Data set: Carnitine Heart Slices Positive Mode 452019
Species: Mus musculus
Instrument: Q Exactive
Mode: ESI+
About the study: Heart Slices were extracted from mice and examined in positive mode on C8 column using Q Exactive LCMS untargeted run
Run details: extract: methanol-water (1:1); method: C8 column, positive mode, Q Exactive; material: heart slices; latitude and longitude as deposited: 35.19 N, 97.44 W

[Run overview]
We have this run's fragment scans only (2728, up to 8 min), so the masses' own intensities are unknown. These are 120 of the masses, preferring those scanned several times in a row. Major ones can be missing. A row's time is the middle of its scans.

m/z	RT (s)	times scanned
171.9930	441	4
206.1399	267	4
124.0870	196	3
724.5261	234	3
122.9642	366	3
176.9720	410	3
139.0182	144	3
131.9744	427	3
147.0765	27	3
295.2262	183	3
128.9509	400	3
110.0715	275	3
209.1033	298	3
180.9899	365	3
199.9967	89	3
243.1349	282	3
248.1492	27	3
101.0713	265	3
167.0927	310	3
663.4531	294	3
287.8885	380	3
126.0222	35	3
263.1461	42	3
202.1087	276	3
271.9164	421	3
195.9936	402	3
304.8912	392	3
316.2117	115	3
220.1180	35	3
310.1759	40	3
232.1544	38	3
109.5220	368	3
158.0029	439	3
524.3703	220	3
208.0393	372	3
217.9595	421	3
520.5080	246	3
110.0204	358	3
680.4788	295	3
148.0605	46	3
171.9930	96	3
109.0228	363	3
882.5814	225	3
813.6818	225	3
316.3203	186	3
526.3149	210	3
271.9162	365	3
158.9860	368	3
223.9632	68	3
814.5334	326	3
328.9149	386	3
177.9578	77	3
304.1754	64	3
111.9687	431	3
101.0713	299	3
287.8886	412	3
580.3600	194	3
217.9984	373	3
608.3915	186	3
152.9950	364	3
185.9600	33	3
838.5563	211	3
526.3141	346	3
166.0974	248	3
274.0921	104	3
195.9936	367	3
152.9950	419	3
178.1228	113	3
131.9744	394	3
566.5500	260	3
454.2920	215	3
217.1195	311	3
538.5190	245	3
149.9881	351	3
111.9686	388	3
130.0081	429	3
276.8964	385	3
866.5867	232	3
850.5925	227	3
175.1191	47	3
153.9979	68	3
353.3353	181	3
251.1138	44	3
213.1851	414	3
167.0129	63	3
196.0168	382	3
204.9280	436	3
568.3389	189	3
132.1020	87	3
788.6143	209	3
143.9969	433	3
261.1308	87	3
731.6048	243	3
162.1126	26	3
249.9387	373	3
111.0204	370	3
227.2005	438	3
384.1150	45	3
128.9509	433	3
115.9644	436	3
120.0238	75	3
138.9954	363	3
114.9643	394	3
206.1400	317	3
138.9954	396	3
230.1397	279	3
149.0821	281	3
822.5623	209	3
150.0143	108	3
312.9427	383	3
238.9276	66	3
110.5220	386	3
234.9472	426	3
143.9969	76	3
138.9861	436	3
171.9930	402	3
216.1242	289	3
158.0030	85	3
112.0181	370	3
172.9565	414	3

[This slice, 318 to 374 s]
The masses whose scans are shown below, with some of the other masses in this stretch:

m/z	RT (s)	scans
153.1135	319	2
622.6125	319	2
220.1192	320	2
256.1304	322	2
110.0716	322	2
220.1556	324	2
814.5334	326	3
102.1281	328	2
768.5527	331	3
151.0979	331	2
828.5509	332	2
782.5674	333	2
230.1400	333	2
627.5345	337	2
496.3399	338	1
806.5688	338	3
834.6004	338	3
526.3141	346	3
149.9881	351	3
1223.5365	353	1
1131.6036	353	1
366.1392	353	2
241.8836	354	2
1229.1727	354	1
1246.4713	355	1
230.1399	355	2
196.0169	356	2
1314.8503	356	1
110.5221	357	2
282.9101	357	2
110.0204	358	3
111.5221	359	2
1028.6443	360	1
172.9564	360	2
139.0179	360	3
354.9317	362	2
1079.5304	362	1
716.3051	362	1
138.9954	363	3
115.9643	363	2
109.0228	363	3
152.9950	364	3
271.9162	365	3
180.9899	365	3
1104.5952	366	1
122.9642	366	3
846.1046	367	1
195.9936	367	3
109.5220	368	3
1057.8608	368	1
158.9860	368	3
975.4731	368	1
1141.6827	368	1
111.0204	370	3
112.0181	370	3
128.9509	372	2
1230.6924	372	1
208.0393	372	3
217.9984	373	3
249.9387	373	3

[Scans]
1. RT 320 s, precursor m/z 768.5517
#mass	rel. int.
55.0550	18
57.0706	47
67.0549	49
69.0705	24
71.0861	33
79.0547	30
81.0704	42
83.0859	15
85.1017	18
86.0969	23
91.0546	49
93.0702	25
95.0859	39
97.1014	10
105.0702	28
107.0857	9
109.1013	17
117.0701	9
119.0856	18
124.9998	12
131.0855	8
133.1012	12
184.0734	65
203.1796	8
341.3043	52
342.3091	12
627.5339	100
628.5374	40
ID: Composition C43H79NO8P+; not identified further.
Peak assignments: 55.0550: C4H7+; 57.0706: C4H9+; 67.0549: C5H7+; 69.0705: C5H9+; 71.0861: C5H11+; 79.0547: C6H7+; 81.0704: C6H9+; 83.0859: C6H11+; 85.1017: C6H13+; 86.0969: C5H12N+; 91.0546: C7H7+; 93.0702: C7H9+; 95.0859: C7H11+; 97.1014: C7H13+; 105.0702: C8H9+; 107.0857: C8H11+; 109.1013: C8H13+; 117.0701: C9H9+; 119.0856: C9H11+; 124.9998: C2H6O4P+; 131.0855: C10H11+; 133.1012: C10H13+; 184.0734: C5H15NO4P+; 203.1796: C15H23+; 341.3043: C21H41O3+; 627.5339: C41H71O4+

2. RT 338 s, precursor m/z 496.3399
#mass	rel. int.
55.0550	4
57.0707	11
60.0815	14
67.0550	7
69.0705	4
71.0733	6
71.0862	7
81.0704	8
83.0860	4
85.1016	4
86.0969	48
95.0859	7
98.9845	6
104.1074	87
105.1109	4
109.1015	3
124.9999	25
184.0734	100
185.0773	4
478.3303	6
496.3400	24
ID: LPC 16:0, C24H50NO7P, [M+H]+; lysophosphatidylcholine by its class-specific fragments.
Peak assignments: 57.0707: C4H9+; 60.0815: C3H10N+; 67.0550: C5H7+; 69.0705: C5H9+; 71.0862: C5H11+; 81.0704: C6H9+; 86.0969: C5H12N+; 95.0859: C7H11+; 98.9845: H4O4P+; 104.1074: C5H14NO+; 124.9999: C2H6O4P+; 184.0734: C5H15NO4P+; 478.3303: C24H49NO6P+ loss of H2O; 496.3400: C24H51NO7P+ (precursor)

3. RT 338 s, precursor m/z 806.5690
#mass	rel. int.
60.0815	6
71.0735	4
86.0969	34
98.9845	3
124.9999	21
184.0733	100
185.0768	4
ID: Lipid PC 38:6 (C46H80NO8P, [M+H]+); chains and positions are not fixed.
Peak assignments: 60.0815: C3H10N+; 86.0969: C5H12N+; 124.9999: C2H6O4P+; 184.0733: C5H15NO4P+

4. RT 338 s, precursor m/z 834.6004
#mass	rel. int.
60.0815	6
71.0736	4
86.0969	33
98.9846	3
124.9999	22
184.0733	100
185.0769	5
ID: phosphatidylcholine; PC 40:6; C48H84NO8P; [M+H]+.
Peak assignments: 60.0815: C3H10N+; 86.0969: C5H12N+; 124.9999: C2H6O4P+; 184.0733: C5H15NO4P+

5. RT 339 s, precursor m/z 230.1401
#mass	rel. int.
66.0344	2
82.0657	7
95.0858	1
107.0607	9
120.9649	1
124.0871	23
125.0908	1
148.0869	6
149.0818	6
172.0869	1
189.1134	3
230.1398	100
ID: Best ion formula, uncertain: C12H16N5+.
Peak assignments: 66.0344: C4H4N+; 82.0657: C5H8N+; 107.0607: C6H7N2+; 124.0871: C6H10N3+; 148.0869: C8H10N3+ loss of C4H6N2; 149.0818: C7H9N4+ loss of C5H7N; 172.0869: C10H10N3+ loss of C2H6N2; 189.1134: C10H13N4+ loss of C2H3N; 230.1398: C12H16N5+ (precursor)

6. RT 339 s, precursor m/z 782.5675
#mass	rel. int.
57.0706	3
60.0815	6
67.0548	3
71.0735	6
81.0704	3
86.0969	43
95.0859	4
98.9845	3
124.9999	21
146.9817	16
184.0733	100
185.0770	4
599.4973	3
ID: Composition C42H82NNaO8P+; not identified further.
Peak assignments: 60.0815: C3H10N+; 86.0969: C5H12N+; 146.9817: C2H5NaO4P+

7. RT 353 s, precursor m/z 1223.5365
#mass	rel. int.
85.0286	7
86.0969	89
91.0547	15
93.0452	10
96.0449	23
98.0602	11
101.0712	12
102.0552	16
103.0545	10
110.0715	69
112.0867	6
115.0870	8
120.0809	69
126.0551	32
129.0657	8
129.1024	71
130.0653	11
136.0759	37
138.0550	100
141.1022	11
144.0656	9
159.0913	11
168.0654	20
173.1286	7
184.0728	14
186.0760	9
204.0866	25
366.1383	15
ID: Low-mass fragments fit 144.0656 C6H10NO3+, 130.0653 C9H8N+, 129.0657 C5H9N2O2+, 120.0809 C8H10N+, 115.0870 C5H11N2O+, 112.0867 C5H10N3+, 110.0715 C5H8N3+, 103.0545 C8H7+, 102.0552 C4H8NO2+, 101.0712 C4H9N2O+, 96.0449 C5H6NO+, 93.0452 C5H5N2+, 91.0547 C7H7+, 86.0969 C5H12N+, 85.0286 C4H5O2+. Formula: undetermined. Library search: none.

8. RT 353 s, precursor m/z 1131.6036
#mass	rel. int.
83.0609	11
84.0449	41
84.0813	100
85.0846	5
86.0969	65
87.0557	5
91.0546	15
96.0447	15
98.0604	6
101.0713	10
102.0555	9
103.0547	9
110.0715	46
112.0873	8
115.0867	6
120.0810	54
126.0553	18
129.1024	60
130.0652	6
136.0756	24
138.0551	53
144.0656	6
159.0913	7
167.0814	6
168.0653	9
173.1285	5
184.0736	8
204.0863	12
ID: Low-mass fragments fit 159.0913 C10H11N2+, 144.0656 C6H10NO3+, 130.0652 C9H8N+, 120.0810 C8H10N+, 115.0867 C5H11N2O+, 110.0715 C5H8N3+, 103.0547 C8H7+, 102.0555 C4H8NO2+, 101.0713 C4H9N2O+, 98.0604 C5H8NO+, 96.0447 C5H6NO+, 91.0546 C7H7+, 87.0557 C3H7N2O+, 86.0969 C5H12N+, 84.0813 C5H10N+, 84.0449 C4H6NO+, 83.0609 C4H7N2+. Formula: undetermined. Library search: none.

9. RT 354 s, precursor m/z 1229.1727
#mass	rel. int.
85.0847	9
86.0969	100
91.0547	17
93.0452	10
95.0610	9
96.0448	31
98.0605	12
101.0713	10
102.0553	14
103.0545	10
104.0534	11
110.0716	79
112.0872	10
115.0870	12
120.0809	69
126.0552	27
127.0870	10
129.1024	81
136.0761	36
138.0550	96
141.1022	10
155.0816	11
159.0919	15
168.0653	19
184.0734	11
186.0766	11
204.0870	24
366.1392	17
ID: Low-mass fragments fit 159.0919 C10H11N2+, 136.0761 C8H10NO+, 127.0870 C6H11N2O+, 120.0809 C8H10N+, 115.0870 C5H11N2O+, 112.0872 C5H10N3+, 110.0716 C5H8N3+, 103.0545 C8H7+, 102.0553 C4H8NO2+, 101.0713 C4H9N2O+, 98.0605 C5H8NO+, 96.0448 C5H6NO+, 95.0610 C5H7N2+, 93.0452 C5H5N2+, 91.0547 C7H7+, 86.0969 C5H12N+. Formula: undetermined. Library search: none.

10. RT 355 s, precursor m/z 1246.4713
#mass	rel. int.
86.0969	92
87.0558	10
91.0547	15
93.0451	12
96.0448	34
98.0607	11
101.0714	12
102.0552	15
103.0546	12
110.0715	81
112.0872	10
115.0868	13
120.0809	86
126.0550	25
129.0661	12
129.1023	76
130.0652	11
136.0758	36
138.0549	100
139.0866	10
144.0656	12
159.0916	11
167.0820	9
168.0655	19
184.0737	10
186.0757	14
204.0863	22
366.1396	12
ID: Low-mass fragments fit 159.0916 C10H11N2+, 144.0656 C6H10NO3+, 130.0652 C9H8N+, 129.0661 C5H9N2O2+, 120.0809 C8H10N+, 115.0868 C5H11N2O+, 112.0872 C5H10N3+, 110.0715 C5H8N3+, 103.0546 C8H7+, 102.0552 C4H8NO2+, 101.0714 C4H9N2O+, 98.0607 C5H8NO+, 96.0448 C5H6NO+, 93.0451 C5H5N2+, 91.0547 C7H7+, 87.0558 C3H7N2O+, 86.0969 C5H12N+. Formula: undetermined. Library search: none.

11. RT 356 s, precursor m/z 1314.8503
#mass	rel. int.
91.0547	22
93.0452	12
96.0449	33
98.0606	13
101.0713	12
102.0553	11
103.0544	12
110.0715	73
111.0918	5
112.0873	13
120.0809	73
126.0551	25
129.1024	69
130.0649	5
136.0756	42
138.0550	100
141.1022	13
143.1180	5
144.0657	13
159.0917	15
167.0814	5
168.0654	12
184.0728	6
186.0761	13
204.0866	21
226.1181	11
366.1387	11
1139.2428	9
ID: Low-mass fragments fit 159.0917 C10H11N2+, 144.0657 C6H10NO3+, 130.0649 C9H8N+, 120.0809 C8H10N+, 112.0873 C5H10N3+, 111.0918 C6H11N2+, 110.0715 C5H8N3+, 103.0544 C8H7+, 102.0553 C4H8NO2+, 101.0713 C4H9N2O+, 98.0606 C5H8NO+, 96.0449 C5H6NO+, 93.0452 C5H5N2+, 91.0547 C7H7+. Formula: undetermined. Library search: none.

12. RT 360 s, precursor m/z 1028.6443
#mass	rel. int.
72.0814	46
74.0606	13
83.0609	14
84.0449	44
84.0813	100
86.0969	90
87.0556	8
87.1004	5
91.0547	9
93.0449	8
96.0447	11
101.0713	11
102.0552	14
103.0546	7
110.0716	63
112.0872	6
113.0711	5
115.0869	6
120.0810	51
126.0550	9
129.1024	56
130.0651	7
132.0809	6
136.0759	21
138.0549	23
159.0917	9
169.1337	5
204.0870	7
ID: Low-mass fragments fit 159.0917 C10H11N2+, 132.0809 C9H10N+, 130.0651 C9H8N+, 120.0810 C8H10N+, 115.0869 C5H11N2O+, 113.0711 C5H9N2O+, 112.0872 C5H10N3+, 110.0716 C5H8N3+, 103.0546 C8H7+, 102.0552 C4H8NO2+, 101.0713 C4H9N2O+, 96.0447 C5H6NO+, 93.0449 C5H5N2+, 91.0547 C7H7+, 87.0556 C3H7N2O+, 86.0969 C5H12N+, 84.0813 C5H10N+, 84.0449 C4H6NO+, 83.0609 C4H7N2+, 74.0606 C3H8NO+, 72.0814 C4H10N+. Formula: undetermined. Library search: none.

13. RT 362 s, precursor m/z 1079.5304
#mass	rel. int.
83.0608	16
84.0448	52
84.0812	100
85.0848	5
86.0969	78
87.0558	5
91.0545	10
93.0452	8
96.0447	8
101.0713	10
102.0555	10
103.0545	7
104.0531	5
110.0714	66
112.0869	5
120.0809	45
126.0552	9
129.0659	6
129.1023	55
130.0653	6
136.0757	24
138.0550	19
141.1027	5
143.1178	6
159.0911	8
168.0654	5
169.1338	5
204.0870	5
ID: Low-mass fragments fit 130.0653 C9H8N+, 129.0659 C5H9N2O2+, 120.0809 C8H10N+, 110.0714 C5H8N3+, 103.0545 C8H7+, 102.0555 C4H8NO2+, 101.0713 C4H9N2O+, 96.0447 C5H6NO+, 93.0452 C5H5N2+, 91.0545 C7H7+, 87.0558 C3H7N2O+, 86.0969 C5H12N+, 84.0812 C5H10N+, 84.0448 C4H6NO+, 83.0608 C4H7N2+. Formula: undetermined. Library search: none.

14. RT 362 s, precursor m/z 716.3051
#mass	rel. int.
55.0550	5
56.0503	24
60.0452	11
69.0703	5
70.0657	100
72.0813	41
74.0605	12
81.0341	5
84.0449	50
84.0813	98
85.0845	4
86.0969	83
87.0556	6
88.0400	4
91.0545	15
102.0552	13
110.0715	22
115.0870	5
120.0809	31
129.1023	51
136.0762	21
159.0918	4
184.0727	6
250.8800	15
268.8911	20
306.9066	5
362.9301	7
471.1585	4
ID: Low-mass fragments fit 136.0762 C8H10NO+, 120.0809 C8H10N+, 115.0870 C5H11N2O+, 110.0715 C5H8N3+, 102.0552 C4H8NO2+, 91.0545 C7H7+, 87.0556 C3H7N2O+, 86.0969 C5H12N+, 84.0813 C5H10N+, 84.0449 C4H6NO+, 74.0605 C3H8NO+, 72.0813 C4H10N+, 70.0657 C4H8N+, 69.0703 C5H9+, 60.0452 C2H6NO+, 56.0503 C3H6N+. Tentative formulas, best first: C28H50N3O18+ 0.11. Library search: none.

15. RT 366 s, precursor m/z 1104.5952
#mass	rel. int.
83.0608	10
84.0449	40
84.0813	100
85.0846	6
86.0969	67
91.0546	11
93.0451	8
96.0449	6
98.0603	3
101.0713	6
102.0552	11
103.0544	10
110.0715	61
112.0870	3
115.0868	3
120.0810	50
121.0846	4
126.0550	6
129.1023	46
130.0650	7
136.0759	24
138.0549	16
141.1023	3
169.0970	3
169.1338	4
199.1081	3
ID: Low-mass fragments fit 130.0650 C9H8N+, 120.0810 C8H10N+, 110.0715 C5H8N3+, 103.0544 C8H7+, 102.0552 C4H8NO2+, 101.0713 C4H9N2O+, 96.0449 C5H6NO+, 93.0451 C5H5N2+, 91.0546 C7H7+, 86.0969 C5H12N+, 84.0813 C5H10N+, 84.0449 C4H6NO+, 83.0608 C4H7N2+. Formula: undetermined. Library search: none.

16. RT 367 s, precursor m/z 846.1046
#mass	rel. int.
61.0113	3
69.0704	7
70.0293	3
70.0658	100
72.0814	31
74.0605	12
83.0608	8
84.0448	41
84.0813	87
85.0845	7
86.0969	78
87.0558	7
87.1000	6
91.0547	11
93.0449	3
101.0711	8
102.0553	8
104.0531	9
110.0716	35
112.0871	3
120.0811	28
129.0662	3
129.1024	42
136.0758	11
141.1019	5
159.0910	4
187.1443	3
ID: Low-mass fragments fit 120.0811 C8H10N+, 110.0716 C5H8N3+, 102.0553 C4H8NO2+, 101.0711 C4H9N2O+, 91.0547 C7H7+, 87.0558 C3H7N2O+, 86.0969 C5H12N+, 84.0813 C5H10N+, 84.0448 C4H6NO+, 83.0608 C4H7N2+, 74.0605 C3H8NO+, 72.0814 C4H10N+, 70.0658 C4H8N+, 69.0704 C5H9+. Formula: undetermined. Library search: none.

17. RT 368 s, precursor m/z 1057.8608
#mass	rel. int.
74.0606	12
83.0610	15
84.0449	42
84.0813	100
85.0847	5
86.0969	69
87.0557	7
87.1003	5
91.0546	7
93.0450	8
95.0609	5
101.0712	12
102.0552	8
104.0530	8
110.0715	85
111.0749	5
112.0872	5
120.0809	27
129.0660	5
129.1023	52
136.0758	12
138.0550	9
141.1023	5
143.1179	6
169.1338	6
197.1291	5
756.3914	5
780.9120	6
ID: Low-mass fragments fit 120.0809 C8H10N+, 110.0715 C5H8N3+, 102.0552 C4H8NO2+, 101.0712 C4H9N2O+, 95.0609 C5H7N2+, 93.0450 C5H5N2+, 91.0546 C7H7+, 87.0557 C3H7N2O+, 86.0969 C5H12N+, 84.0813 C5H10N+, 84.0449 C4H6NO+, 83.0610 C4H7N2+, 74.0606 C3H8NO+. Formula: undetermined. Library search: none.

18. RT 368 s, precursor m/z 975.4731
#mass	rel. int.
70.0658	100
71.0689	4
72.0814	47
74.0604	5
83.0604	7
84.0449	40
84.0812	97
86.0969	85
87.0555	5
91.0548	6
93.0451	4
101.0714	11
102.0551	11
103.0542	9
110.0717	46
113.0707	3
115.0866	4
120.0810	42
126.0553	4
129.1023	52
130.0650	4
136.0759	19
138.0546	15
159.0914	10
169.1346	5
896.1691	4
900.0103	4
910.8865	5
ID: Low-mass fragments fit 159.0914 C10H11N2+, 120.0810 C8H10N+, 110.0717 C5H8N3+, 103.0542 C8H7+, 102.0551 C4H8NO2+, 101.0714 C4H9N2O+, 91.0548 C7H7+, 86.0969 C5H12N+, 84.0812 C5H10N+, 84.0449 C4H6NO+, 83.0604 C4H7N2+, 74.0604 C3H8NO+, 72.0814 C4H10N+, 70.0658 C4H8N+. Formula: undetermined. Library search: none.

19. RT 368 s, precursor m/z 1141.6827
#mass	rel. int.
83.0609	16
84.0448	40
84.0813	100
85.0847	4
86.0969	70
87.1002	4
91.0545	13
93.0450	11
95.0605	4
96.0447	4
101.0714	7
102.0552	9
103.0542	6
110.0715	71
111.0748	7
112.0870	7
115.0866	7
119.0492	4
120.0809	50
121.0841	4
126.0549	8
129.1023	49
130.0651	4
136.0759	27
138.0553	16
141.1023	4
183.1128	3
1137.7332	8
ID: Low-mass fragments fit 138.0553 C7H8NO2+, 120.0809 C8H10N+, 115.0866 C5H11N2O+, 112.0870 C5H10N3+, 110.0715 C5H8N3+, 103.0542 C8H7+, 102.0552 C4H8NO2+, 101.0714 C4H9N2O+, 93.0450 C5H5N2+, 91.0545 C7H7+, 86.0969 C5H12N+, 84.0813 C5H10N+, 84.0448 C4H6NO+, 83.0609 C4H7N2+. Formula: undetermined. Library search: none.

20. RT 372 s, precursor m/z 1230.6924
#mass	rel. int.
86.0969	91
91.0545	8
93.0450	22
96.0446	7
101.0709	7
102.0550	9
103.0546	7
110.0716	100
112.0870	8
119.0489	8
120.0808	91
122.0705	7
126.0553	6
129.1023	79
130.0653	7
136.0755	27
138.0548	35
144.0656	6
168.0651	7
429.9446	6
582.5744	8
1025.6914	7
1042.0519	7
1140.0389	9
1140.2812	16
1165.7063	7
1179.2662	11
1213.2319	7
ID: Low-mass fragments fit 144.0656 C6H10NO3+, 130.0653 C9H8N+, 126.0553 C6H8NO2+, 120.0808 C8H10N+, 112.0870 C5H10N3+, 110.0716 C5H8N3+, 103.0546 C8H7+, 102.0550 C4H8NO2+, 101.0709 C4H9N2O+, 93.0450 C5H5N2+, 91.0545 C7H7+, 86.0969 C5H12N+. Formula: undetermined. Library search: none.

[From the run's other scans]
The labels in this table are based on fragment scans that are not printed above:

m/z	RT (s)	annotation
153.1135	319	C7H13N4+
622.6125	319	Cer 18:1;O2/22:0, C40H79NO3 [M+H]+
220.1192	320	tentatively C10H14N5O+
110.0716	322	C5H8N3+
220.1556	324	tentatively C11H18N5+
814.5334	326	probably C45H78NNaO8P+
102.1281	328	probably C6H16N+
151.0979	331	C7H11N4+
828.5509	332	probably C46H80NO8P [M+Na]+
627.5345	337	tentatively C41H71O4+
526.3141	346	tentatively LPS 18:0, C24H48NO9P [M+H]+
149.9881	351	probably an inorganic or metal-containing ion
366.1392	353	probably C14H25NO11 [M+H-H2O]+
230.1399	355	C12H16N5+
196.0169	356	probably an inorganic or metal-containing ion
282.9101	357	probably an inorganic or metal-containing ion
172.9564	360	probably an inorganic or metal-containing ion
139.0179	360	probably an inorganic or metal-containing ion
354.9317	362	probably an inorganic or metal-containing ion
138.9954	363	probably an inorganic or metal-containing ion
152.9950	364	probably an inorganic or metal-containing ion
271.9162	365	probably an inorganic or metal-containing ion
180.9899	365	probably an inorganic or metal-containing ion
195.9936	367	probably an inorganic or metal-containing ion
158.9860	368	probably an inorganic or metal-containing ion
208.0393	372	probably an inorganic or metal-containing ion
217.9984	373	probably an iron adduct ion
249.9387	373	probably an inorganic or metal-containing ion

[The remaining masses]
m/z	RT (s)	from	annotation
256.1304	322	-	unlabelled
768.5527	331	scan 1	C43H79NO8P+
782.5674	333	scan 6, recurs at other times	C42H82NNaO8P+ (perhaps background, or a peak's tail)
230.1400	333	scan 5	tentatively C12H16N5+
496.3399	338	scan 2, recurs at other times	LPC 16:0, C24H50NO7P [M+H]+ (perhaps background, or a peak's tail)
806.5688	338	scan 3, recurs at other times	PC 38:6, C46H80NO8P [M+H]+ (perhaps background, or a peak's tail)
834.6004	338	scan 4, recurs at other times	PC 40:6, C48H84NO8P [M+H]+ (perhaps background, or a peak's tail)
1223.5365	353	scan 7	unlabelled
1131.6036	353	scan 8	unlabelled
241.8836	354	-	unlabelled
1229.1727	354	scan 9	unlabelled
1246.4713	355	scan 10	unlabelled
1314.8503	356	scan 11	unlabelled
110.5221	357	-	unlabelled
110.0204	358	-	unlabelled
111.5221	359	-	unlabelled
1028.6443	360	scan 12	unlabelled
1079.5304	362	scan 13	unlabelled
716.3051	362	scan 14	unlabelled
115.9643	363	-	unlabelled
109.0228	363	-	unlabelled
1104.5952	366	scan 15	unlabelled
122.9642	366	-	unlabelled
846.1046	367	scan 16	unlabelled
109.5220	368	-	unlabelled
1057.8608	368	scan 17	unlabelled
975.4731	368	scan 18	unlabelled
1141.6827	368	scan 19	unlabelled
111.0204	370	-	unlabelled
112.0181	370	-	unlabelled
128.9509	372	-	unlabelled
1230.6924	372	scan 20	unlabelled